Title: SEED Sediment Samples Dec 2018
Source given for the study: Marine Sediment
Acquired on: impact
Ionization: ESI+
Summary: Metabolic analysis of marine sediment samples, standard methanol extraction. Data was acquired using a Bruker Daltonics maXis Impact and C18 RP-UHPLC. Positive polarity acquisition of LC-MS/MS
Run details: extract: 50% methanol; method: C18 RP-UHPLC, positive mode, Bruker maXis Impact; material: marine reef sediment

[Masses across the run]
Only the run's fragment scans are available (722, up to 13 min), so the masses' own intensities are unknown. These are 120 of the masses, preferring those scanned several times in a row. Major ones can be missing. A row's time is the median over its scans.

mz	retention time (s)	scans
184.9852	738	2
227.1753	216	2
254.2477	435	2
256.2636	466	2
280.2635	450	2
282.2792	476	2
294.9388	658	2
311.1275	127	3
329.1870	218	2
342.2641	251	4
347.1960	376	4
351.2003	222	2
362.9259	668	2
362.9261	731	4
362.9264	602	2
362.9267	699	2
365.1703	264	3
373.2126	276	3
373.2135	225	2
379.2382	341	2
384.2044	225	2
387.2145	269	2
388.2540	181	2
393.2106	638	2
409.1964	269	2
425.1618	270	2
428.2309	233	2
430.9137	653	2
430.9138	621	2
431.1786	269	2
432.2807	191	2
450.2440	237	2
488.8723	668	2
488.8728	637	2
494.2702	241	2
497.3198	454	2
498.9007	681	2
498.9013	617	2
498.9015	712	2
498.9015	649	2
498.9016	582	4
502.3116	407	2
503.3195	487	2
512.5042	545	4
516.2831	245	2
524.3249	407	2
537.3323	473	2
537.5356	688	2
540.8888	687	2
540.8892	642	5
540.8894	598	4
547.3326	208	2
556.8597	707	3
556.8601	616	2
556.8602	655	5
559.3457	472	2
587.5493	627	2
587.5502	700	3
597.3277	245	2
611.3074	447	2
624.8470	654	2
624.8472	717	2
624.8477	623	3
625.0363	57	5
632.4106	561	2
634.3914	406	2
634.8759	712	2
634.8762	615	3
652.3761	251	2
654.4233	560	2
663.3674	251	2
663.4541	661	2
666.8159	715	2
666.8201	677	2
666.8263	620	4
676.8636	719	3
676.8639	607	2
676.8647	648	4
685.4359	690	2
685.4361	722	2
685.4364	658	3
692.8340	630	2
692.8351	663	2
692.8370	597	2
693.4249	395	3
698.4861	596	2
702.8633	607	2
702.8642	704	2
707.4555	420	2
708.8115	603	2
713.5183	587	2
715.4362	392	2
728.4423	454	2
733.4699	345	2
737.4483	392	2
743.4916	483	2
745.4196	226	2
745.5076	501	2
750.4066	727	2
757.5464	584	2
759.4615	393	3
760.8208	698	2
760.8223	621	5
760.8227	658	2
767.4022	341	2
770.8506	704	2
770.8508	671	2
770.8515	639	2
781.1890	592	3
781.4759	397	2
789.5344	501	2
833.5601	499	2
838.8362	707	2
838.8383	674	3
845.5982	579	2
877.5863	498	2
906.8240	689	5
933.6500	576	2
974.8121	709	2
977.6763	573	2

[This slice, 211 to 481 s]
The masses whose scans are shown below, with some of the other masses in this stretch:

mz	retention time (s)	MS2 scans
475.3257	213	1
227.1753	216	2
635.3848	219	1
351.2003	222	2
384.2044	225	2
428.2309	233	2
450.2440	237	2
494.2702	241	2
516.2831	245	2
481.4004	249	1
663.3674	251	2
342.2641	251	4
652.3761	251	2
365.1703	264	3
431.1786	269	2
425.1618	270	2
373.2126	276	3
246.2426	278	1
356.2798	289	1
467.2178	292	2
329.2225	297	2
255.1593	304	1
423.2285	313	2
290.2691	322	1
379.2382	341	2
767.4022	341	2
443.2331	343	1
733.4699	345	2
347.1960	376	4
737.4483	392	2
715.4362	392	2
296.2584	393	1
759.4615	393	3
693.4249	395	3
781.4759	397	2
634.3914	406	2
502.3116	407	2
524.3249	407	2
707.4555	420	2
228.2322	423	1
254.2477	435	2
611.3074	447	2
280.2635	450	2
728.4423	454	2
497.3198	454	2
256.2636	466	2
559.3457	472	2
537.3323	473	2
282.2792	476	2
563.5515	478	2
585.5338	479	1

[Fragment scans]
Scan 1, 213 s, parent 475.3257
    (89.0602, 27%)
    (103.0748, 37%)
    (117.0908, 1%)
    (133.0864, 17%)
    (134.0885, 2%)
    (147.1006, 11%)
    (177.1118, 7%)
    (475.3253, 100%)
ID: Likely formula C24H44N4O4 ([M+Na]+, ion C24H44N4NaO4+). Estimated probability 0.90. Likely class: Lactams. This ion alone may not settle the call.

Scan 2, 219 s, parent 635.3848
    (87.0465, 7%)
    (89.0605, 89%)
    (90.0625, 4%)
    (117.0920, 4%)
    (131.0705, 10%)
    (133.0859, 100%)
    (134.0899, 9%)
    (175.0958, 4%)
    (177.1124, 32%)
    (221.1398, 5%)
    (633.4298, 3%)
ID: Composition C28H59O15+; not identified further. This ion alone may not settle the call. Estimated probability 0.95.

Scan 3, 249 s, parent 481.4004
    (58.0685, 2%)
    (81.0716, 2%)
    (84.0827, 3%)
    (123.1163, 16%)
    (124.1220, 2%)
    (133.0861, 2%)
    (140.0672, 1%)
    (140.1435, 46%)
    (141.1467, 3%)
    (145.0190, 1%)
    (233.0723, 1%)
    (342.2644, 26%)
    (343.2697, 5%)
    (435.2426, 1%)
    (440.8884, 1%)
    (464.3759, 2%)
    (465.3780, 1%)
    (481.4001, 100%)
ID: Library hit: Bis(2,2,6,6-tetramethyl-4-piperidyl)sebacate; C28H52N2O4; [M+H]+; CC1(C)CC(OC(=O)CCCCCCCCC(=O)OC2CC(C)(C)NC(C)(C)C2)CC(C)(C)N1. (Fatty Acyls)

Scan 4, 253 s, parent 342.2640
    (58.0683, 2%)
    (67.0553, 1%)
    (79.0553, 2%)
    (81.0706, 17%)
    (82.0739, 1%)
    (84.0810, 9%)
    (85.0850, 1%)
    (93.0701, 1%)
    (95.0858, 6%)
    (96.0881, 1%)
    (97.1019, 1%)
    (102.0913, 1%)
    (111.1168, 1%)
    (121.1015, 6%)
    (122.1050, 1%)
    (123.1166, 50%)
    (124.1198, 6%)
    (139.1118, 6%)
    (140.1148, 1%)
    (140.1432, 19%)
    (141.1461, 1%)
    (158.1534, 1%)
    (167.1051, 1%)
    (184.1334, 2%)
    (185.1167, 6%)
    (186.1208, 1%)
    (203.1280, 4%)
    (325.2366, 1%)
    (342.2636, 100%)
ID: Peaks explained: 140.1432 C9H18N+, 123.1166 C9H15+, 81.0706 C6H9+. Composition C19H36NO4+; not identified further. Estimated probability 1.00. Likely class: Fatty Acyls.

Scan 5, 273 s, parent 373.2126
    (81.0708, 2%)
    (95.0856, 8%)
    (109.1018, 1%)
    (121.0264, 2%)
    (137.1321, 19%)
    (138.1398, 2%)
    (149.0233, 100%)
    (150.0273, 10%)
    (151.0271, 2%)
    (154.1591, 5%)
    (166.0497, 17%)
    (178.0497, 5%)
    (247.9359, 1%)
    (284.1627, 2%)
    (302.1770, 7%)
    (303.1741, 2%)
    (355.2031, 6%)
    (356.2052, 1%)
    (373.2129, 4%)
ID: Fragments: 149.0233 C8H5O3+, 137.1321 C10H17+. Likely formula C21H28N2O4 ([M+H]+, ion C21H29N2O4+). Estimated probability 0.96. Likely class: Benzene and substituted derivatives.

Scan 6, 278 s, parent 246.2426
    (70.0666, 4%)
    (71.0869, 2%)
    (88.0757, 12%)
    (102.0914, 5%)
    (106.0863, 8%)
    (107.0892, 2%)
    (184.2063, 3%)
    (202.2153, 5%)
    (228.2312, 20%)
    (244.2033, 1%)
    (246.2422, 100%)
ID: Fragment formulas: 228.2312 C14H30NO+, 184.2063 C12H26N+. Composition C14H32NO2+; not identified further. Estimated probability 1.00.

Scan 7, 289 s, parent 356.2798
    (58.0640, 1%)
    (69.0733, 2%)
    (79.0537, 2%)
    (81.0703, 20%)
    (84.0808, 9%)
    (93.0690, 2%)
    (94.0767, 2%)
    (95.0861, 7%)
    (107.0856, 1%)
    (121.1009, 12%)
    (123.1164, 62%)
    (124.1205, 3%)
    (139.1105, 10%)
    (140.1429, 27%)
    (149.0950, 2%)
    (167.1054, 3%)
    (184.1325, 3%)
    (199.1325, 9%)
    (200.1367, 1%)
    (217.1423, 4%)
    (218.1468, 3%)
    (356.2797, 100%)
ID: Likely formula C20H37NO4 ([M+H]+, ion C20H38NO4+). Estimated probability 0.97. Likely class: Fatty Acyls.
Structure candidates for C20H37NO4 [M+H]+, most likely first: COC(=O)CCCCCCCCC(=O)OC1CC(C)(C)NC(C)(C)C1 (in silico), p=20%; none of these, p=80%

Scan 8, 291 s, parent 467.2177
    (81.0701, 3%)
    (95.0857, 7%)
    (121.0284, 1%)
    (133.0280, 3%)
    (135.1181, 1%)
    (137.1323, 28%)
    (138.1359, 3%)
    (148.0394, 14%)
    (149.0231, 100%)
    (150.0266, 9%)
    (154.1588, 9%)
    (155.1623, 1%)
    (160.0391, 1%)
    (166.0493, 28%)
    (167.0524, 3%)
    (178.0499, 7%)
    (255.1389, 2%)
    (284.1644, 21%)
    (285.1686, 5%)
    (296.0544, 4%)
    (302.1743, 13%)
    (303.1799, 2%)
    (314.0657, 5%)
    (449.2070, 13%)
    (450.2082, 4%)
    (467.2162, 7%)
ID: Likely formula C26H30N2O6 ([M+H]+, ion C26H31N2O6+). Estimated probability 0.93.

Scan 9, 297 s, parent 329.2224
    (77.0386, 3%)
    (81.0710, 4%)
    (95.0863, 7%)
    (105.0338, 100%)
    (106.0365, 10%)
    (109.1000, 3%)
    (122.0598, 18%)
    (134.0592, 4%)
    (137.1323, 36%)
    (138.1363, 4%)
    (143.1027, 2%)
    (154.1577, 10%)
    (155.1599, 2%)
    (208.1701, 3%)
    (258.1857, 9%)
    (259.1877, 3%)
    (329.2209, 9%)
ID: Likely formula C20H28N2O2 ([M+H]+, ion C20H29N2O2+). Estimated probability 0.98. Likely class: Benzene and substituted derivatives.
Structure candidates for C20H28N2O2 [M+H]+, most likely first: C=CC(=O)NC1CC(C)(C)CC(C)(CNC(=O)c2ccccc2)C1 (in silico), p=17%; none of these, p=83%

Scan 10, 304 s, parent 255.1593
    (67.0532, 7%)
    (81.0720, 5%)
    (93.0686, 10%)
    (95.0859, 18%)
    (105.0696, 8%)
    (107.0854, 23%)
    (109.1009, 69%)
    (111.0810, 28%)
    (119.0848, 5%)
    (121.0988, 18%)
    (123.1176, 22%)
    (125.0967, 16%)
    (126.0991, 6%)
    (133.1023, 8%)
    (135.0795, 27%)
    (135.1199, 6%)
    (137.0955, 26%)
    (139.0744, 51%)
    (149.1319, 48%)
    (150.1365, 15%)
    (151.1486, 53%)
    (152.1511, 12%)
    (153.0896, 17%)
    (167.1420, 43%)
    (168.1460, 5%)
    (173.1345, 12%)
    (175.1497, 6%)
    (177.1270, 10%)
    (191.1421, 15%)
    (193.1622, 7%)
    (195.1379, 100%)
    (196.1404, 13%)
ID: Composition C14H23O4+; not identified further. Estimated probability 0.99.

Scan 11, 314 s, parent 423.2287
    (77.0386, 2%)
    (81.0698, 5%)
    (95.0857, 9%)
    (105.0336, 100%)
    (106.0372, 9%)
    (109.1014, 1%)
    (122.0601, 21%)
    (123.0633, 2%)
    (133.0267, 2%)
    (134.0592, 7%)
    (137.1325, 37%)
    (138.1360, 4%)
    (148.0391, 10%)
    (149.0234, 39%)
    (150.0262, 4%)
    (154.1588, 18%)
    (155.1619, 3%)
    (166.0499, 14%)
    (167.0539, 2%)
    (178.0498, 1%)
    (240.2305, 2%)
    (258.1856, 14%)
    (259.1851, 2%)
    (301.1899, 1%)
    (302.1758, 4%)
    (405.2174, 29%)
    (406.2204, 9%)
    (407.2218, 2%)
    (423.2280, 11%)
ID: Likely formula C25H30N2O4 ([M+H]+, ion C25H31N2O4+). Estimated probability 0.98. Likely class: Benzene and substituted derivatives.

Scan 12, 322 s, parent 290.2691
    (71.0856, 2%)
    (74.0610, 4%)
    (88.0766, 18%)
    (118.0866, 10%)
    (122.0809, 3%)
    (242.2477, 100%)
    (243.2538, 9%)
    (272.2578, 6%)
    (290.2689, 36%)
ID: Fragment formulas: 272.2578 C16H34NO2+, 242.2477 C15H32NO+, 118.0866 C5H12NO2+. Best ion formula, uncertain: C16H36NO3+. Estimated probability 0.50.
Structure candidates for C16H36NO3 [M]+, most likely first: dodecyl-hydroxy-bis(2-hydroxyethyl)azanium, CCCCCCCCCCCC[N+](O)(CCO)CCO, p=43%; none of these, p=57%

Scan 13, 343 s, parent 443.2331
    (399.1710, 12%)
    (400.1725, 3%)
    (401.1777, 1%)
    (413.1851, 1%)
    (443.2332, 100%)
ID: Composition C28H31N2O3+; not identified further. Estimated probability 1.00. Likely class: Benzopyrans.

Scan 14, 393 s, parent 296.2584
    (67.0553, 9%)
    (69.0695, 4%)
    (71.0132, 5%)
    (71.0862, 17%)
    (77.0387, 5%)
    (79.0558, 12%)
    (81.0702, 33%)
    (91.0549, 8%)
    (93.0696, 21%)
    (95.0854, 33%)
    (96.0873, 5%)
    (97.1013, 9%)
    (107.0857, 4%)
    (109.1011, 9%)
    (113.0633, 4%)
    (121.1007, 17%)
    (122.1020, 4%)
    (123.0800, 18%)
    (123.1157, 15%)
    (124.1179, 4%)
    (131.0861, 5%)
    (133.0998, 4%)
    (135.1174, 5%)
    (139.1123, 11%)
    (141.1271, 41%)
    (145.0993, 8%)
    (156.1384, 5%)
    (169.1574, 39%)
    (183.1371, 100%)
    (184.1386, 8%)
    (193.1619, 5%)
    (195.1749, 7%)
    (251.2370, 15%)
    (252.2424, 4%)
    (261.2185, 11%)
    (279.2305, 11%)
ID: Composition C18H34NO2+; not identified further. Estimated probability 0.99.

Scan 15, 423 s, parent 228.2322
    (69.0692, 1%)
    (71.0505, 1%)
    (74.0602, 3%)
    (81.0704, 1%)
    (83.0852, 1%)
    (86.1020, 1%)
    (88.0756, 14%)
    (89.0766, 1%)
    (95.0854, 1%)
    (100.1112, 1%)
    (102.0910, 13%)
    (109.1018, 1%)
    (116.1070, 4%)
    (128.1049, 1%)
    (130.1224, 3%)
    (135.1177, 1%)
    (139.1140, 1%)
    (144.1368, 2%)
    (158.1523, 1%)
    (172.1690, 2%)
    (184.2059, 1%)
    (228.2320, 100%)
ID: Likely formula C14H29NO ([M+H]+, ion C14H30NO+). Estimated probability 0.99. Likely class: Fatty Acyls.

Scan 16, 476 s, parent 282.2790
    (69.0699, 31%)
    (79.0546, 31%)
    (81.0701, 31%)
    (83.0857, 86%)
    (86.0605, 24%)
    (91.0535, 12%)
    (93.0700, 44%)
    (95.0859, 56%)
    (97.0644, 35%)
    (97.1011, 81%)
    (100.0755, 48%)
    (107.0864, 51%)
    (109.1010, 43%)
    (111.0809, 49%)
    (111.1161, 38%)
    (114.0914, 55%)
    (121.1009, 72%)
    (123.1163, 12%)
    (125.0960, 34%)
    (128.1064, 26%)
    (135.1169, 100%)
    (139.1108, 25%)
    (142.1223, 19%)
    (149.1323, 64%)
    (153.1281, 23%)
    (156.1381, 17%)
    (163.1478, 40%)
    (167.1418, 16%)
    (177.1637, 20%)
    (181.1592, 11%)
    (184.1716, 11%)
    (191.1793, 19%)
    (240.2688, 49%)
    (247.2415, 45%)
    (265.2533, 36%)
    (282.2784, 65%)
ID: Composition C18H36NO+; not identified further. Estimated probability 1.00. Likely class: Fatty Acyls.

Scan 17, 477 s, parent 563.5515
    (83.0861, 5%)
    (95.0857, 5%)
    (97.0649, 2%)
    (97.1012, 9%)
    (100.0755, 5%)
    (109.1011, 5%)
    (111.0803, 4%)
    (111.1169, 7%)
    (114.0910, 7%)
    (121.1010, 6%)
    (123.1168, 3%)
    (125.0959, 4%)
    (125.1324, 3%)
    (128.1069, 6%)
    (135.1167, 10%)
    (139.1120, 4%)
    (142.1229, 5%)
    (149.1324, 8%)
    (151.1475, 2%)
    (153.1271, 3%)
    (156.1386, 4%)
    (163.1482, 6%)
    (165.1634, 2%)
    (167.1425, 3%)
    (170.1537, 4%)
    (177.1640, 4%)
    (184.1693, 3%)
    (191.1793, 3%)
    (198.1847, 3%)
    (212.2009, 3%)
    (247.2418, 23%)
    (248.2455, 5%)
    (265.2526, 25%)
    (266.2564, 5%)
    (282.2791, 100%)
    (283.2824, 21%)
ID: Assigned ions: 282.2791 C18H36NO+, 265.2526 C18H33O+, 247.2418 C18H31+. Composition C36H71N2O2+; not identified further. Estimated probability 1.00. Likely class: Fatty Acyls.

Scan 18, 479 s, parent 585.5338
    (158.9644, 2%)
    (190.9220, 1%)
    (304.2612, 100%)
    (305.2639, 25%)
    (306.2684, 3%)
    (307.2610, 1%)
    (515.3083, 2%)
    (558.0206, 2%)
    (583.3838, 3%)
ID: Composition C36H70N2NaO2+; not identified further. This ion alone may not settle the call. Estimated probability 0.98.

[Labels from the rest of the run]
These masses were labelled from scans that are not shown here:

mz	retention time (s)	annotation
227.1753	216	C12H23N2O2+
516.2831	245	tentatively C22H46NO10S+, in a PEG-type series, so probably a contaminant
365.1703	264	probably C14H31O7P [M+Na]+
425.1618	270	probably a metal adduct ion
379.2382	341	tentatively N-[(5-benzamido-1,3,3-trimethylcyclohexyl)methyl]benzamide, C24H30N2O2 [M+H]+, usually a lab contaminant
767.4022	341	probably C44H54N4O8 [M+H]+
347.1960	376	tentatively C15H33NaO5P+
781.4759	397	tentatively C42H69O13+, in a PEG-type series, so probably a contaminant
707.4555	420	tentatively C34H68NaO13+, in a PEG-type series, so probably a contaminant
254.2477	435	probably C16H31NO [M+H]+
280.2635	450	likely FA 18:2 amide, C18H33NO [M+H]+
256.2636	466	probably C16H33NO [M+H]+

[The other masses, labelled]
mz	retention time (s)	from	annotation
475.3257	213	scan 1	probably C24H44N4O4 [M+Na]+
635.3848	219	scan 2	probably C28H59O15+, in a PEG-type series, so probably a contaminant
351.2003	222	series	probably an ethoxylated polymer, one of a series with steps of C2H4O
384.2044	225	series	probably an ethoxylated polymer, one of a series with steps of C2H4O
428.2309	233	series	probably an ethoxylated polymer, one of a series with steps of C2H4O
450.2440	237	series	probably an ethoxylated polymer, one of a series with steps of C2H4O
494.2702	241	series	probably an ethoxylated polymer, one of a series with steps of C2H4O
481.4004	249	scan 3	putatively Bis(2,2,6,6-tetramethyl-4-piperidyl)sebacate, C28H52N2O4 [M+H]+, usually a lab contaminant
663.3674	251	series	probably an ethoxylated polymer, one of a series with steps of C2H4O
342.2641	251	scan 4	C19H36NO4+
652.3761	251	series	probably an ethoxylated polymer, one of a series with steps of C2H4O
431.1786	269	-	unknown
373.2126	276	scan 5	probably C21H28N2O4 [M+H]+
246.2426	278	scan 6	C14H32NO2+
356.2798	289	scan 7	probably C20H37NO4 [M+H]+
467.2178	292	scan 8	probably C26H30N2O6 [M+H]+
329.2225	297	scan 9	probably C20H28N2O2 [M+H]+
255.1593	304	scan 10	C14H23O4+
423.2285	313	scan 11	probably C25H30N2O4 [M+H]+
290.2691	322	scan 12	tentatively C16H36NO3+
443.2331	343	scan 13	C28H31N2O3+
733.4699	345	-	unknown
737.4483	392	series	probably an ethoxylated polymer, one of a series with steps of C2H4O
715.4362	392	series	probably an ethoxylated polymer, one of a series with steps of C2H4O
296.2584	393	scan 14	C18H34NO2+
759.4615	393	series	probably an ethoxylated polymer, one of a series with steps of C2H4O
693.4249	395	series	probably an ethoxylated polymer, one of a series with steps of C2H4O
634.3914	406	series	probably an ethoxylated polymer, one of a series with steps of C2H4O
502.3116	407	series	probably an ethoxylated polymer, one of a series with steps of C2H4O
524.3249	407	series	probably an ethoxylated polymer, one of a series with steps of C2H4O
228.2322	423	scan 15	probably C14H29NO [M+H]+
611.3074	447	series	probably an ethoxylated polymer, one of a series with steps of C2H4O
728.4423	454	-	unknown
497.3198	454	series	probably an ethoxylated polymer, one of a series with steps of C2H4O
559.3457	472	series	probably an ethoxylated polymer, one of a series with steps of C2H4O
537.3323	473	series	probably an ethoxylated polymer, one of a series with steps of C2H4O
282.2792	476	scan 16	C18H36NO+
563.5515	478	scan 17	C36H71N2O2+
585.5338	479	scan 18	probably C36H70N2NaO2+